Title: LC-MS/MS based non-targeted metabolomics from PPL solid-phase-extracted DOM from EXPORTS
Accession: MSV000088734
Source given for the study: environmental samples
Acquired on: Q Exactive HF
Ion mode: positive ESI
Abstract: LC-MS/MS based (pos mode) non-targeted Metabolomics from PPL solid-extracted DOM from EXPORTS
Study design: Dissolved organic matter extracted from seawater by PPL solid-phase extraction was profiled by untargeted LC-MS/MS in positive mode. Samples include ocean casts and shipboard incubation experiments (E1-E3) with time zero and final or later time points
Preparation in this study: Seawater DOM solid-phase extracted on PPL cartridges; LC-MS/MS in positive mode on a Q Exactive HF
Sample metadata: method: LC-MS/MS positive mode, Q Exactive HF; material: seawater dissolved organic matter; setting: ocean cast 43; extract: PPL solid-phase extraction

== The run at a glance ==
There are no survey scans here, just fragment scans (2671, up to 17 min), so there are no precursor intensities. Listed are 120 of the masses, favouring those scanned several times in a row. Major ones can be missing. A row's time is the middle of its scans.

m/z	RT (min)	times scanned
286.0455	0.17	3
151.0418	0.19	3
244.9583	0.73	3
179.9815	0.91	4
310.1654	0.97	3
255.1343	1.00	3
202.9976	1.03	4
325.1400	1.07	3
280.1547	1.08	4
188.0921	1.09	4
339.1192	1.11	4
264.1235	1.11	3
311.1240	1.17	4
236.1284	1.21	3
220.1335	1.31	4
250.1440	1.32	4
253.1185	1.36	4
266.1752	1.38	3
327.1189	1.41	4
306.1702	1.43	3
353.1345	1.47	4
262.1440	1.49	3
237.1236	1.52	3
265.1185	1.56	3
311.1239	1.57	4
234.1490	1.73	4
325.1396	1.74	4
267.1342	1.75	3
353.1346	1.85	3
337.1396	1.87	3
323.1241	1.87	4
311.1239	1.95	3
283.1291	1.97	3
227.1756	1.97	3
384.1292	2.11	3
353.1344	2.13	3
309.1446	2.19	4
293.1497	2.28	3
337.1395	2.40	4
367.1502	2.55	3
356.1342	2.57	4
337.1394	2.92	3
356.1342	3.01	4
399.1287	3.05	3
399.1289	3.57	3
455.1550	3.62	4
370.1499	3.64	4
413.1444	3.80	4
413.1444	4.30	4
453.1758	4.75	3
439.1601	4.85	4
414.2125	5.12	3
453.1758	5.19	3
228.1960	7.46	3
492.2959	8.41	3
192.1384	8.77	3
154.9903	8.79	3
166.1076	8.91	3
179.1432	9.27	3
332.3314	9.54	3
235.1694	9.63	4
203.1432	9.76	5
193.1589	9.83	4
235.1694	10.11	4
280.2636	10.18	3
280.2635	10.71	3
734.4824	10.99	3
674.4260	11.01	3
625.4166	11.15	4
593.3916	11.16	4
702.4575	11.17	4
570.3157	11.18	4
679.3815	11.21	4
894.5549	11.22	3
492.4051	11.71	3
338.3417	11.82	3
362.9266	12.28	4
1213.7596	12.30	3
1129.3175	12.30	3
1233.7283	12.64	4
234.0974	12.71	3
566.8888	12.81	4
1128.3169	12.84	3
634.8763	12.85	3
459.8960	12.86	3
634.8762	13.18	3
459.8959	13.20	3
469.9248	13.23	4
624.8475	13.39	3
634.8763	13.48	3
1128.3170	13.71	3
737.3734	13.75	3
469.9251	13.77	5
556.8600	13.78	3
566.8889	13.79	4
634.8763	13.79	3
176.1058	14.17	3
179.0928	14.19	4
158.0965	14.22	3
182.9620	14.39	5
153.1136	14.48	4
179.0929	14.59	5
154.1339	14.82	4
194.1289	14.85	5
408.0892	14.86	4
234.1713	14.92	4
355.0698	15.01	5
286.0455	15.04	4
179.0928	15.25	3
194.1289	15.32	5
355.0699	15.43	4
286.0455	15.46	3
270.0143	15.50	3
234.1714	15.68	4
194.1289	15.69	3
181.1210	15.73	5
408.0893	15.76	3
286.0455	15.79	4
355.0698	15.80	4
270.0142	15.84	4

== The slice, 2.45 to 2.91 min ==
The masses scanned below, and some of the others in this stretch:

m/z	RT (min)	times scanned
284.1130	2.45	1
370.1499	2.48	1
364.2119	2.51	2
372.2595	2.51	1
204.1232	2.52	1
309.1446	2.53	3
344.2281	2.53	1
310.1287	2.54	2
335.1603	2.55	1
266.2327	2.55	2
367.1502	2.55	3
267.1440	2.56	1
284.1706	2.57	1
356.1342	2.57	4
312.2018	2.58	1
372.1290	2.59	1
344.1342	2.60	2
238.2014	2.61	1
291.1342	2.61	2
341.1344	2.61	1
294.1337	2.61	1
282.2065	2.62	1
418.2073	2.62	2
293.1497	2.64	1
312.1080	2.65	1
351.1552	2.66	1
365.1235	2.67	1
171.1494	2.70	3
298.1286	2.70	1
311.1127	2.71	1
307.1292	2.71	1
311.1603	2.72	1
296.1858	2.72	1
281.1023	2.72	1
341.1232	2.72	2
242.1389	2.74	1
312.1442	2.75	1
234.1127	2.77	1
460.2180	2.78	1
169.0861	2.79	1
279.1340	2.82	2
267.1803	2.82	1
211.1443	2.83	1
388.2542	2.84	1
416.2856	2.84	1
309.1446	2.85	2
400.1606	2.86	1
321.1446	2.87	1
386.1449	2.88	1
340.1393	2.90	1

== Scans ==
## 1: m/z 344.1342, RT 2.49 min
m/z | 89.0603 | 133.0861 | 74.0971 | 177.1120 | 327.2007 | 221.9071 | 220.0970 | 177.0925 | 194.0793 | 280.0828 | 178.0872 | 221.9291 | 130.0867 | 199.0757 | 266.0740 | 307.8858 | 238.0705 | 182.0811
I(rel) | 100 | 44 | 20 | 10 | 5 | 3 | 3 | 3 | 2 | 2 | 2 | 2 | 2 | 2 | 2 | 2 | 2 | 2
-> Best ion formula, uncertain: C15H22NO8+. A better scan would help confirm this. Confidence 0.76.
Annotated peaks: 74.0971: C4H12N+; 89.0603: C4H9O2+; 133.0861: C6H13O3+; 177.1120: C8H17O4+

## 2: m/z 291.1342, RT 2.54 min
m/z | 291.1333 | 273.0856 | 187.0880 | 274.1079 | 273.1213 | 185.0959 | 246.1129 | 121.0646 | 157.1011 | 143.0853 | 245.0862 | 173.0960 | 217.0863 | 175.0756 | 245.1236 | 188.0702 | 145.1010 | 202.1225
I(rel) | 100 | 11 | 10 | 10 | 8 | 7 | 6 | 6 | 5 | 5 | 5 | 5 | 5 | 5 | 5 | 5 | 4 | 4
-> The ion is C15H19N2O4+. A better scan would help confirm this. Confidence 0.92.
Annotated peaks: 121.0646: C8H9O+; 143.0853: C11H11+; 145.1010: C11H13+; 157.1011: C12H13+; 173.0960: C12H13O+; 175.0756: C11H11O2+; 185.0959: C13H13O+; 187.0880: C11H11N2O+; 202.1225: C13H16NO+; 217.0863: C13H13O3+; 246.1129: C14H16NO3+; 274.1079: C15H16NO4+; 291.1333: C15H19N2O4+ precursor

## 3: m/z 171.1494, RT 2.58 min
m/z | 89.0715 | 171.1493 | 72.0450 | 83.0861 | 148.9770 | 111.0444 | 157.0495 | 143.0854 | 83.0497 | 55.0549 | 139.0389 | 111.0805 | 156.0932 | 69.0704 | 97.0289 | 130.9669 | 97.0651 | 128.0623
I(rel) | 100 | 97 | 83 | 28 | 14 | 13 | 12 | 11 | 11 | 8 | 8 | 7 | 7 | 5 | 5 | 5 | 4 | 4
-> Ion C9H19N2O+, likely [M+H]+ of C9H18N2O; structure open. Confidence 0.94.
Possible structures for C9H18N2O [M+H]+ (probability): 3-Cyclohexyl-1,1-dimethylurea, CN(C)C(=O)NC1CCCCC1: 0.35; something else: 0.65
Annotated peaks: 55.0549: C4H7+; 69.0704: C5H9+; 72.0450: C3H6NO+; 83.0497: C5H7O+; 83.0861: C6H11+; 89.0715: C3H9N2O+; 97.0651: C6H9O+; 111.0805: C7H11O+; 171.1493: C9H19N2O+ precursor

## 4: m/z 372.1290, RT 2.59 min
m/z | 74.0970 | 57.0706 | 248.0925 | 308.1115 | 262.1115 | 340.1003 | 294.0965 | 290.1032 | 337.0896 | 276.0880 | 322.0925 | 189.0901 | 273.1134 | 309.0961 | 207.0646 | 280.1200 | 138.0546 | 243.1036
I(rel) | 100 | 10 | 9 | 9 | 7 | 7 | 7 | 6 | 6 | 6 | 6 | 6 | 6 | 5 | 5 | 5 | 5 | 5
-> Ion C16H22NO9+, likely [M+H]+ of C16H21NO9; structure open. A better scan would help confirm this. Confidence 0.85.
Annotated peaks: 57.0706: C4H9+; 74.0970: C4H12N+; 138.0546: C7H8NO2+; 248.0925: C13H14NO4+; 276.0880: C14H14NO5+; 290.1032: C15H16NO5+; 322.0925: C15H16NO7+

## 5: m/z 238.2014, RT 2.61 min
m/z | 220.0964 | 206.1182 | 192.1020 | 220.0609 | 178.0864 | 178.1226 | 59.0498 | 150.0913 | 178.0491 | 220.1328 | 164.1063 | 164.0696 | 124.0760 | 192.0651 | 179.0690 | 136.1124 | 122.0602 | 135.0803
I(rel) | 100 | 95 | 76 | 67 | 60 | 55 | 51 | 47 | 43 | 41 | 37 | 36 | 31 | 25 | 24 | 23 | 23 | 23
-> No confident match or formula.

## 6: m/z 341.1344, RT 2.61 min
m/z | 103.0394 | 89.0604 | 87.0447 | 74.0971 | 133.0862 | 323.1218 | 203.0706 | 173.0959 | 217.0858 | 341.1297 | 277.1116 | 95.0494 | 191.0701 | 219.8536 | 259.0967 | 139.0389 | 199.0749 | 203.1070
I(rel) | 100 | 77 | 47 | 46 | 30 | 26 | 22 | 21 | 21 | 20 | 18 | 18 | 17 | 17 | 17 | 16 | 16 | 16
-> Ion C15H21N2O7+, likely [M+NH4]+ of C15H17NO7; structure open. Confidence 0.70.
Annotated peaks: 74.0971: C4H12N+; 87.0447: C4H7O2+; 89.0604: C4H9O2+; 95.0494: C6H7O+; 103.0394: C4H7O3+; 133.0862: C6H13O3+; 139.0389: C7H7O3+; 173.0959: C12H13O+; 191.0701: C11H11O3+; 203.0706: C12H11O3+; 203.1070: C13H15O2+; 217.0858: C13H13O3+

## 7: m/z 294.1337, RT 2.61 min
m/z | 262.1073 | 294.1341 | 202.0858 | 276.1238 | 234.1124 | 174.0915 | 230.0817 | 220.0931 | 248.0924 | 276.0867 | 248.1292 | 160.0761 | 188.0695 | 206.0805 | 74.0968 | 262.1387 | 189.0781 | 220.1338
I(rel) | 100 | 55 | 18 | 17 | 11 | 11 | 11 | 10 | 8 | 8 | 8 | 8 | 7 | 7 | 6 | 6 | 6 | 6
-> Ion C15H20NO5+, likely [M+H]+ of C15H19NO5; structure open. Confidence 0.87.
Annotated peaks: 74.0968: C4H12N+; 160.0761: C10H10NO+; 174.0915: C11H12NO+; 220.1338: C13H18NO2+; 230.0817: C13H12NO3+; 234.1124: C13H16NO3+; 248.0924: C13H14NO4+; 248.1292: C14H18NO3+; 262.1073: C14H16NO4+; 276.1238: C15H18NO4+; 294.1341: C15H20NO5+ precursor

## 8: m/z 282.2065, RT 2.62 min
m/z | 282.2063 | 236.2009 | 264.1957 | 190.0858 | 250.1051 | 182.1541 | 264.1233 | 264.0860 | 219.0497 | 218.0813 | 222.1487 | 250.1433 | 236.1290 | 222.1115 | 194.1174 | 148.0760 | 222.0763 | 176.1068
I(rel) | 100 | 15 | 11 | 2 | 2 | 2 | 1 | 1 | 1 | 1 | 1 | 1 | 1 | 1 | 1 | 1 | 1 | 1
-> The ion is C16H28NO3+. Confidence 0.94.
Annotated peaks: 148.0760: C9H10NO+; 182.1541: C11H20NO+; 194.1174: C11H16NO2+; 222.1487: C13H20NO2+; 236.2009: C15H26NO+; 282.2063: C16H28NO3+ precursor

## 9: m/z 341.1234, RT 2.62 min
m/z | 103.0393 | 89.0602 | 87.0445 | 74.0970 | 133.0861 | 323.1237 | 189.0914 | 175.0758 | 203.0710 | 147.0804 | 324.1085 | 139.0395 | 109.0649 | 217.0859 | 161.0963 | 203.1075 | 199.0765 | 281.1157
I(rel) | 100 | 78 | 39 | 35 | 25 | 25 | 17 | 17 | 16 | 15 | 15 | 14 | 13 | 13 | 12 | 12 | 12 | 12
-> Ion C16H21O8+, likely [M+H]+ of C16H20O8; structure open. Confidence 0.85.
Annotated peaks: 87.0445: C4H7O2+; 89.0602: C4H9O2+; 103.0393: C4H7O3+; 109.0649: C7H9O+; 133.0861: C6H13O3+; 139.0395: C7H7O3+; 147.0804: C10H11O+; 161.0963: C11H13O+; 175.0758: C11H11O2+; 189.0914: C12H13O2+; 199.0765: C13H11O2+; 203.0710: C12H11O3+; 203.1075: C13H15O2+; 217.0859: C13H13O3+

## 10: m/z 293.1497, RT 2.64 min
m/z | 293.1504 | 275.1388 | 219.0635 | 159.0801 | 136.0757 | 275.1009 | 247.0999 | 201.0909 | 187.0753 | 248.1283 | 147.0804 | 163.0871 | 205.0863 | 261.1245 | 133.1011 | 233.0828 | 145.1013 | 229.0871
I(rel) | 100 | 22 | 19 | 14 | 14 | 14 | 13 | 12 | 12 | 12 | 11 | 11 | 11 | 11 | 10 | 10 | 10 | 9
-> The ion is C15H21N2O4+. A better scan would help confirm this. Confidence 0.96.
Annotated peaks: 133.1011: C10H13+; 136.0757: C8H10NO+; 145.1013: C11H13+; 147.0804: C10H11O+; 159.0801: C11H11O+; 163.0871: C9H11N2O+; 187.0753: C12H11O2+; 201.0909: C13H13O2+; 205.0863: C12H13O3+; 229.0871: C14H13O3+; 248.1283: C14H18NO3+; 261.1245: C14H17N2O3+; 293.1504: C15H21N2O4+ precursor

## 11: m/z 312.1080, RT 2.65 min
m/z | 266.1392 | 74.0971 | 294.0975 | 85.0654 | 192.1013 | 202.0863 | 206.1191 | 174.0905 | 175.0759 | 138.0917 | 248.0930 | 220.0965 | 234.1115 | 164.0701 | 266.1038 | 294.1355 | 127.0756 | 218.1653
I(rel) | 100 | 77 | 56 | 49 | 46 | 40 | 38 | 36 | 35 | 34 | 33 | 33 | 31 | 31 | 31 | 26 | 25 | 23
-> Ion C14H18NO7+, likely [M+H]+ of C14H17NO7; structure open. Confidence 0.78.
Annotated peaks: 74.0971: C4H12N+; 85.0654: C5H9O+; 127.0756: C7H11O2+; 138.0917: C8H12NO+; 175.0759: C11H11O2+; 202.0863: C12H12NO2+; 206.1191: C12H16NO2+; 248.0930: C13H14NO4+; 266.1038: C13H16NO5+; 294.0975: C14H16NO6+

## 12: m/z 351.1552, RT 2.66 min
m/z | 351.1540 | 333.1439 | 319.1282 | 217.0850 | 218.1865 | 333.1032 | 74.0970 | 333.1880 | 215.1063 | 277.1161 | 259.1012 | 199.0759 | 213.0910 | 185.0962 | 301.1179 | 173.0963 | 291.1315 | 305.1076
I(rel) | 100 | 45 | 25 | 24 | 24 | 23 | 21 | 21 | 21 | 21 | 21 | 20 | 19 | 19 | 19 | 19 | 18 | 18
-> Fragments with one fitting formula: 173.0963 C12H13O+, 74.0970 C4H12N+.

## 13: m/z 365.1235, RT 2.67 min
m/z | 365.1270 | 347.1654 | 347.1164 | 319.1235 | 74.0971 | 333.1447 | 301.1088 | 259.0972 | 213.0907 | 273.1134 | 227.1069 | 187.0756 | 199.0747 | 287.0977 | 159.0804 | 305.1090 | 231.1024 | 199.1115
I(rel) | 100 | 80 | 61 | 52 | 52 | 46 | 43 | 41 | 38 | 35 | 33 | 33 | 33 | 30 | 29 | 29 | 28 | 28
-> The ion is C18H21O8+. A better scan would help confirm this.

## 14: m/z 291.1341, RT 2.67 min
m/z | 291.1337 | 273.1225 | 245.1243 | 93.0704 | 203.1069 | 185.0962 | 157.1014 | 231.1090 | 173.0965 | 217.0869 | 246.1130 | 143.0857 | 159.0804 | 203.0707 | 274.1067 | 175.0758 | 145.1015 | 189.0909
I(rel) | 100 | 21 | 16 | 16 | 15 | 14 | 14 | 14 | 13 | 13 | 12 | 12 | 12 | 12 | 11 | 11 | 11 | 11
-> Ion C15H19N2O4+, likely [M+H]+ of C15H18N2O4; structure open. Confidence 0.73.
Annotated peaks: 93.0704: C7H9+; 143.0857: C11H11+; 145.1015: C11H13+; 157.1014: C12H13+; 159.0804: C11H11O+; 173.0965: C12H13O+; 175.0758: C11H11O2+; 185.0962: C13H13O+; 189.0909: C12H13O2+; 203.0707: C12H11O3+; 203.1069: C13H15O2+; 217.0869: C13H13O3+; 246.1130: C14H16NO3+; 291.1337: C15H19N2O4+ precursor

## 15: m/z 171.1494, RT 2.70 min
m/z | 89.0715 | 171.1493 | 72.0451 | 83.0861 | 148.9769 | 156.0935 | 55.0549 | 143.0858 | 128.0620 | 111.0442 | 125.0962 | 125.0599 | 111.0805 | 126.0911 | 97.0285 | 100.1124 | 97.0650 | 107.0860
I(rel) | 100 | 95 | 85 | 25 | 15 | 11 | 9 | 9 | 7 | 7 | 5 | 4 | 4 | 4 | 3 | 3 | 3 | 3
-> Tentatively 3-Cyclohexyl-1,1-dimethylurea, CN(C)C(=O)NC1CCCCC1 (C9H18N2O, [M+H]+). Confidence 0.54.
Possible structures for C9H18N2O [M+H]+ (probability): 3-Cyclohexyl-1,1-dimethylurea, CN(C)C(=O)NC1CCCCC1: 0.54; something else: 0.46
Annotated peaks: 55.0549: C4H7+; 72.0451: C3H6NO+; 83.0861: C6H11+; 89.0715: C3H9N2O+; 125.0962: C8H13O+; 171.1493: C9H19N2O+ precursor

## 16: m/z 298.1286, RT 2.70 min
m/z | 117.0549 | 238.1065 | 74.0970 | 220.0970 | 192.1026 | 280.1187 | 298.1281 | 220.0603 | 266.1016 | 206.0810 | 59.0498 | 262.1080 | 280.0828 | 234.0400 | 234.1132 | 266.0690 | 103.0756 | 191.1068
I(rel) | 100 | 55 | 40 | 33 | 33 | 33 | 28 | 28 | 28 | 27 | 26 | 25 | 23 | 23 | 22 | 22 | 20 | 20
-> Ion C14H20NO6+, likely [M+H]+ of C14H19NO6; structure open. Confidence 0.84.
Annotated peaks: 59.0498: C3H7O+; 74.0970: C4H12N+; 103.0756: C5H11O2+; 117.0549: C5H9O3+; 191.1068: C12H15O2+; 192.1026: C11H14NO2+; 206.0810: C11H12NO3+; 220.0603: C11H10NO4+; 220.0970: C12H14NO3+; 234.1132: C13H16NO3+; 262.1080: C14H16NO4+; 280.1187: C14H18NO5+; 298.1281: C14H20NO6+ precursor

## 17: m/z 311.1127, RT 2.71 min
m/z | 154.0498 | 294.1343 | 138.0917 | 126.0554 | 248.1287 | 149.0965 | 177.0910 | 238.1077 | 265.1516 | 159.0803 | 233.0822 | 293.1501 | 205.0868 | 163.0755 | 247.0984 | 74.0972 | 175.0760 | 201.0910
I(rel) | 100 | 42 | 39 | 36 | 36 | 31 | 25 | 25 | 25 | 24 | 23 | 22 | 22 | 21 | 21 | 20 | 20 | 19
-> Ion C15H19O7+, likely [M+H]+ of C15H18O7; structure open.

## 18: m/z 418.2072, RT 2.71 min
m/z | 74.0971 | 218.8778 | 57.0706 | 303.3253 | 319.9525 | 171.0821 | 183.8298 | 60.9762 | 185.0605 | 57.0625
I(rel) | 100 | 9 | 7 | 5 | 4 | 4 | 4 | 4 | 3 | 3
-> Best ion formula, uncertain: C19H32NO9+. Another ion of the same compound would help confirm this. Confidence 0.74.
Annotated peaks: 57.0706: C4H9+; 74.0971: C4H12N+

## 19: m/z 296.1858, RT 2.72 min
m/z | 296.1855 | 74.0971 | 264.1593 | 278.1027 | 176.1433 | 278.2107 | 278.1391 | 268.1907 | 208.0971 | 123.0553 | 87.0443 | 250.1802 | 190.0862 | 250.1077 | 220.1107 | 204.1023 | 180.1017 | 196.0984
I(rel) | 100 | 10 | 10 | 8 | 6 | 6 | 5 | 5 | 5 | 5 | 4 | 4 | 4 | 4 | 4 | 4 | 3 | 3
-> The ion is C16H26NO4+. Confidence 0.98.
Annotated peaks: 74.0971: C4H12N+; 87.0443: C4H7O2+; 176.1433: C12H18N+; 180.1017: C10H14NO2+; 196.0984: C10H14NO3+; 208.0971: C11H14NO3+; 220.1107: C13H16O3+•; 250.1802: C15H24NO2+; 264.1593: C15H22NO3+; 268.1907: C15H26NO3+; 296.1855: C16H26NO4+ precursor

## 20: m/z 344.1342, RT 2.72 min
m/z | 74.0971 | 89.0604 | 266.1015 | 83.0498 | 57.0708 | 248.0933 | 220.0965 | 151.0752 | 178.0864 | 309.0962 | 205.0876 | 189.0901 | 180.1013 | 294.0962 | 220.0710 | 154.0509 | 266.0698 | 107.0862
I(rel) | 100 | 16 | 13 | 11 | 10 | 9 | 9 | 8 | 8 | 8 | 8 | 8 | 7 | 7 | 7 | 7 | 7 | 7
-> Best ion formula, uncertain: C15H22NO8+. Confidence 0.69.
Annotated peaks: 57.0708: C4H9+; 74.0971: C4H12N+; 83.0498: C5H7O+; 89.0604: C4H9O2+; 107.0862: C8H11+; 151.0752: C9H11O2+; 154.0509: C7H8NO3+; 178.0864: C10H12NO2+; 205.0876: C12H13O3+; 248.0933: C13H14NO4+

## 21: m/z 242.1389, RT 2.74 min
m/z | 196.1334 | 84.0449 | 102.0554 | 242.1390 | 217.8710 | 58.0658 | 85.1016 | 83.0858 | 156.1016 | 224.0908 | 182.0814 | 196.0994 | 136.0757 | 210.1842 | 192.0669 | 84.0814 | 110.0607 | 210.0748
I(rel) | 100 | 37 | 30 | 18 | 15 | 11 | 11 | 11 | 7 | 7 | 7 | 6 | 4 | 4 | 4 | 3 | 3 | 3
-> The ion is C12H20NO4+. Confidence 0.99.
Annotated peaks: 58.0658: C3H8N+; 83.0858: C6H11+; 84.0449: C4H6NO+; 85.1016: C6H13+; 102.0554: C4H8NO2+; 156.1016: C8H14NO2+; 182.0814: C9H12NO3+; 196.1334: C11H18NO2+; 242.1390: C12H20NO4+ precursor

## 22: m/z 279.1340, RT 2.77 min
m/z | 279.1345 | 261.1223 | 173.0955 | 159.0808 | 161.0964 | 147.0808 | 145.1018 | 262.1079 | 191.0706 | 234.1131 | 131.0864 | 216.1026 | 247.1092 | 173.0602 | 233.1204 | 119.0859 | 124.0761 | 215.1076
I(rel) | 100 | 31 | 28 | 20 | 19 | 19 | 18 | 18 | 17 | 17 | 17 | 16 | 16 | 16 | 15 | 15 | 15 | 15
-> Ion C14H19N2O4+, likely [M+H]+ of C14H18N2O4; structure open. A better scan would help confirm this. Confidence 0.73.
Annotated peaks: 119.0859: C9H11+; 124.0761: C7H10NO+; 131.0864: C10H11+; 145.1018: C11H13+; 147.0808: C10H11O+; 159.0808: C11H11O+; 161.0964: C11H13O+; 173.0602: C11H9O2+; 191.0706: C11H11O3+; 216.1026: C13H14NO2+; 234.1131: C13H16NO3+; 247.1092: C13H15N2O3+; 262.1079: C14H16NO4+; 279.1345: C14H19N2O4+ precursor

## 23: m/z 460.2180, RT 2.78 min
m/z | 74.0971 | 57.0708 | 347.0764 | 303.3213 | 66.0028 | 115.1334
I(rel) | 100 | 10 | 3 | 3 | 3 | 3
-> Fragments with one fitting formula: 74.0971 C4H12N+. Formula candidates: C21H34NO10+ 0.38.

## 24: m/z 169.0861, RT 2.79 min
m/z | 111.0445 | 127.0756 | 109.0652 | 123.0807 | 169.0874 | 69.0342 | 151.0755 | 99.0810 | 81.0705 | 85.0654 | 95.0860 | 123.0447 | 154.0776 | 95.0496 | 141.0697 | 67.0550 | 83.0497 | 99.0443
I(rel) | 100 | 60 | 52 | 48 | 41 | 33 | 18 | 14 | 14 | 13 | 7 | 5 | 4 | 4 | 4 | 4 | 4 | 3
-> The ion is C9H13O3+. Confidence 1.00.
Possible structures for C9H12O3 [M+H]+ (probability): 3-methyl-2-(3-oxobutyl)-2H-furan-5-one, CC(=O)CCC1OC(=O)C=C1C: 0.18; Epoxyoxophorone, CC1(C)CC(=O)C2OC2(C)C1=O: 0.04; 2-(3-oxobutyl)cyclopentane-1,3-dione, CC(=O)CCC1C(=O)CCC1=O: 0.03; CC(=O)CCC1=C(C)COC1=O (in silico): 0.03; something else: 0.72
Annotated peaks: 67.0550: C5H7+; 69.0342: C4H5O+; 81.0705: C6H9+; 85.0654: C5H9O+; 95.0496: C6H7O+; 95.0860: C7H11+; 99.0810: C6H11O+; 109.0652: C7H9O+; 111.0445: C6H7O2+; 123.0447: C7H7O2+; 123.0807: C8H11O+; 127.0756: C7H11O2+; 151.0755: C9H11O2+; 169.0874: C9H13O3+ precursor

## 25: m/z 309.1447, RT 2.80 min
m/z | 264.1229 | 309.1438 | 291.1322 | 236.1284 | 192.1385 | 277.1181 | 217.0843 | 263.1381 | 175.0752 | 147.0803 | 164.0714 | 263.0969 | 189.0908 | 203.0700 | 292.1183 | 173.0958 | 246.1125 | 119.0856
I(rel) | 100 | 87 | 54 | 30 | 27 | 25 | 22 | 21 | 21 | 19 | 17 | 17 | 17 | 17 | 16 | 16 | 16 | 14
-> The ion is C15H21N2O5+. A better scan would help confirm this. Confidence 0.97.
Annotated peaks: 119.0856: C9H11+; 147.0803: C10H11O+; 164.0714: C9H10NO2+; 173.0958: C12H13O+; 175.0752: C11H11O2+; 189.0908: C12H13O2+; 192.1385: C12H18NO+; 203.0700: C12H11O3+; 236.1284: C13H18NO3+; 246.1125: C14H16NO3+; 292.1183: C15H18NO5+; 309.1438: C15H21N2O5+ precursor

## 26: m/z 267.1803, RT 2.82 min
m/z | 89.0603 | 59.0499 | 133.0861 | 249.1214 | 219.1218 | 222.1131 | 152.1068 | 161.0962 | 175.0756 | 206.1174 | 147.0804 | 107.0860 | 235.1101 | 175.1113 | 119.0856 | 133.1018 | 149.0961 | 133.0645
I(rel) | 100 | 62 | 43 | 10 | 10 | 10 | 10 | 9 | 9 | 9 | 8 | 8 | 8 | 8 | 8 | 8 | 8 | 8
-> Ion C12H27O6+, likely [M+H]+ of C12H26O6; structure open. Confidence 0.97.
Annotated peaks: 59.0499: C3H7O+; 89.0603: C4H9O2+; 107.0860: C8H11+; 119.0856: C9H11+; 133.0645: C9H9O+; 133.0861: C6H13O3+; 133.1018: C10H13+; 149.0961: C10H13O+

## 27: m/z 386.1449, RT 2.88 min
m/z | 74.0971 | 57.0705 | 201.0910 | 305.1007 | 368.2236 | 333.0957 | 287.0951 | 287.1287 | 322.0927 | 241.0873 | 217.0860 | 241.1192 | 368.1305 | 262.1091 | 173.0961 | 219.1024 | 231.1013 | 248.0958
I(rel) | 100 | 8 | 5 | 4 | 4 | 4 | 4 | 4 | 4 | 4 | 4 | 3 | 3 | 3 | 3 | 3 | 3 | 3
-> Best ion formula, uncertain: C17H24NO9+. Another ion of the same compound would help confirm this. Confidence 0.73.
Annotated peaks: 57.0705: C4H9+; 201.0910: C13H13O2+

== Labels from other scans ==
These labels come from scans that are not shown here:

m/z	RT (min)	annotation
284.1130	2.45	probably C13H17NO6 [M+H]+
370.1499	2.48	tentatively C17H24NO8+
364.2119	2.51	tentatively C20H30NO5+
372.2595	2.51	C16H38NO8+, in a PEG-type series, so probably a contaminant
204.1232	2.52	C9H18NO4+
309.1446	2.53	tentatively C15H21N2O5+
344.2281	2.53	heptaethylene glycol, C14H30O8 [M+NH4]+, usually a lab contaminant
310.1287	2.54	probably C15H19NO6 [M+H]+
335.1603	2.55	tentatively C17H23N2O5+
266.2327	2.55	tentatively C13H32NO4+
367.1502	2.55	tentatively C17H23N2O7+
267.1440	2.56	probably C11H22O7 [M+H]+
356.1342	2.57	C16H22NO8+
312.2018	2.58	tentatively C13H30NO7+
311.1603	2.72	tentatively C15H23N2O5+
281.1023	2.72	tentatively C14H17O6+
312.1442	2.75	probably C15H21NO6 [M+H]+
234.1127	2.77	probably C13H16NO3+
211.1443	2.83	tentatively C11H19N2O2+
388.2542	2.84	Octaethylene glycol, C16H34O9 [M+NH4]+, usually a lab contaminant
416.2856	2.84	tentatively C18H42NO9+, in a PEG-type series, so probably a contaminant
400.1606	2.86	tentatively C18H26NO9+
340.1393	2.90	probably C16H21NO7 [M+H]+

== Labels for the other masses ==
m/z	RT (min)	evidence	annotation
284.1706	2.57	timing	probably [M+NH4]+ of the molecule that gives 267.1440 (C11H22O7)
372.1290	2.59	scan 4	probably C16H21NO9 [M+H]+
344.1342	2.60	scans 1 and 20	tentatively C15H22NO8+
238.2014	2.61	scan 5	unknown
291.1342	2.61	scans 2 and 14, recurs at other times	probably C15H18N2O4 [M+H]+ (perhaps background, or a peak's tail)
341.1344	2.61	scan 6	probably C15H17NO7 [M+NH4]+
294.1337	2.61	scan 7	probably C15H19NO5 [M+H]+
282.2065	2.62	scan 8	C16H28NO3+
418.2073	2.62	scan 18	tentatively C19H32NO9+
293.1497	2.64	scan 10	probably C15H21N2O4+
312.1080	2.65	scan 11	probably C14H17NO7 [M+H]+
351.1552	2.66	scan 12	unknown
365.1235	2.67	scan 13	probably C18H21O8+
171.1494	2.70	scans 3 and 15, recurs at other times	tentatively 3-Cyclohexyl-1,1-dimethylurea, C9H18N2O [M+H]+ (perhaps background, or a peak's tail)
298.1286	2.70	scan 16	probably C14H19NO6 [M+H]+
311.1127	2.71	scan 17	probably C15H18O7 [M+H]+
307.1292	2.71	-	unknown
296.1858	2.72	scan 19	C16H26NO4+
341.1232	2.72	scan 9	probably C16H20O8 [M+H]+
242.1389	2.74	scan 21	C12H20NO4+
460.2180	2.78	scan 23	unknown
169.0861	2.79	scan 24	C9H13O3+
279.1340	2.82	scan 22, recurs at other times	probably C14H18N2O4 [M+H]+ (perhaps background, or a peak's tail)
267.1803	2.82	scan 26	probably C12H26O6 [M+H]+
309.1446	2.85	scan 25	probably C15H21N2O5+
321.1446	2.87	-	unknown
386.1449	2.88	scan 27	tentatively C17H24NO9+

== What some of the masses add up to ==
- At 2.56 min, 2 masses probably come from one molecule, C11H22O7: 267.1440 [M+H]+ and 284.1706 [M+NH4]+.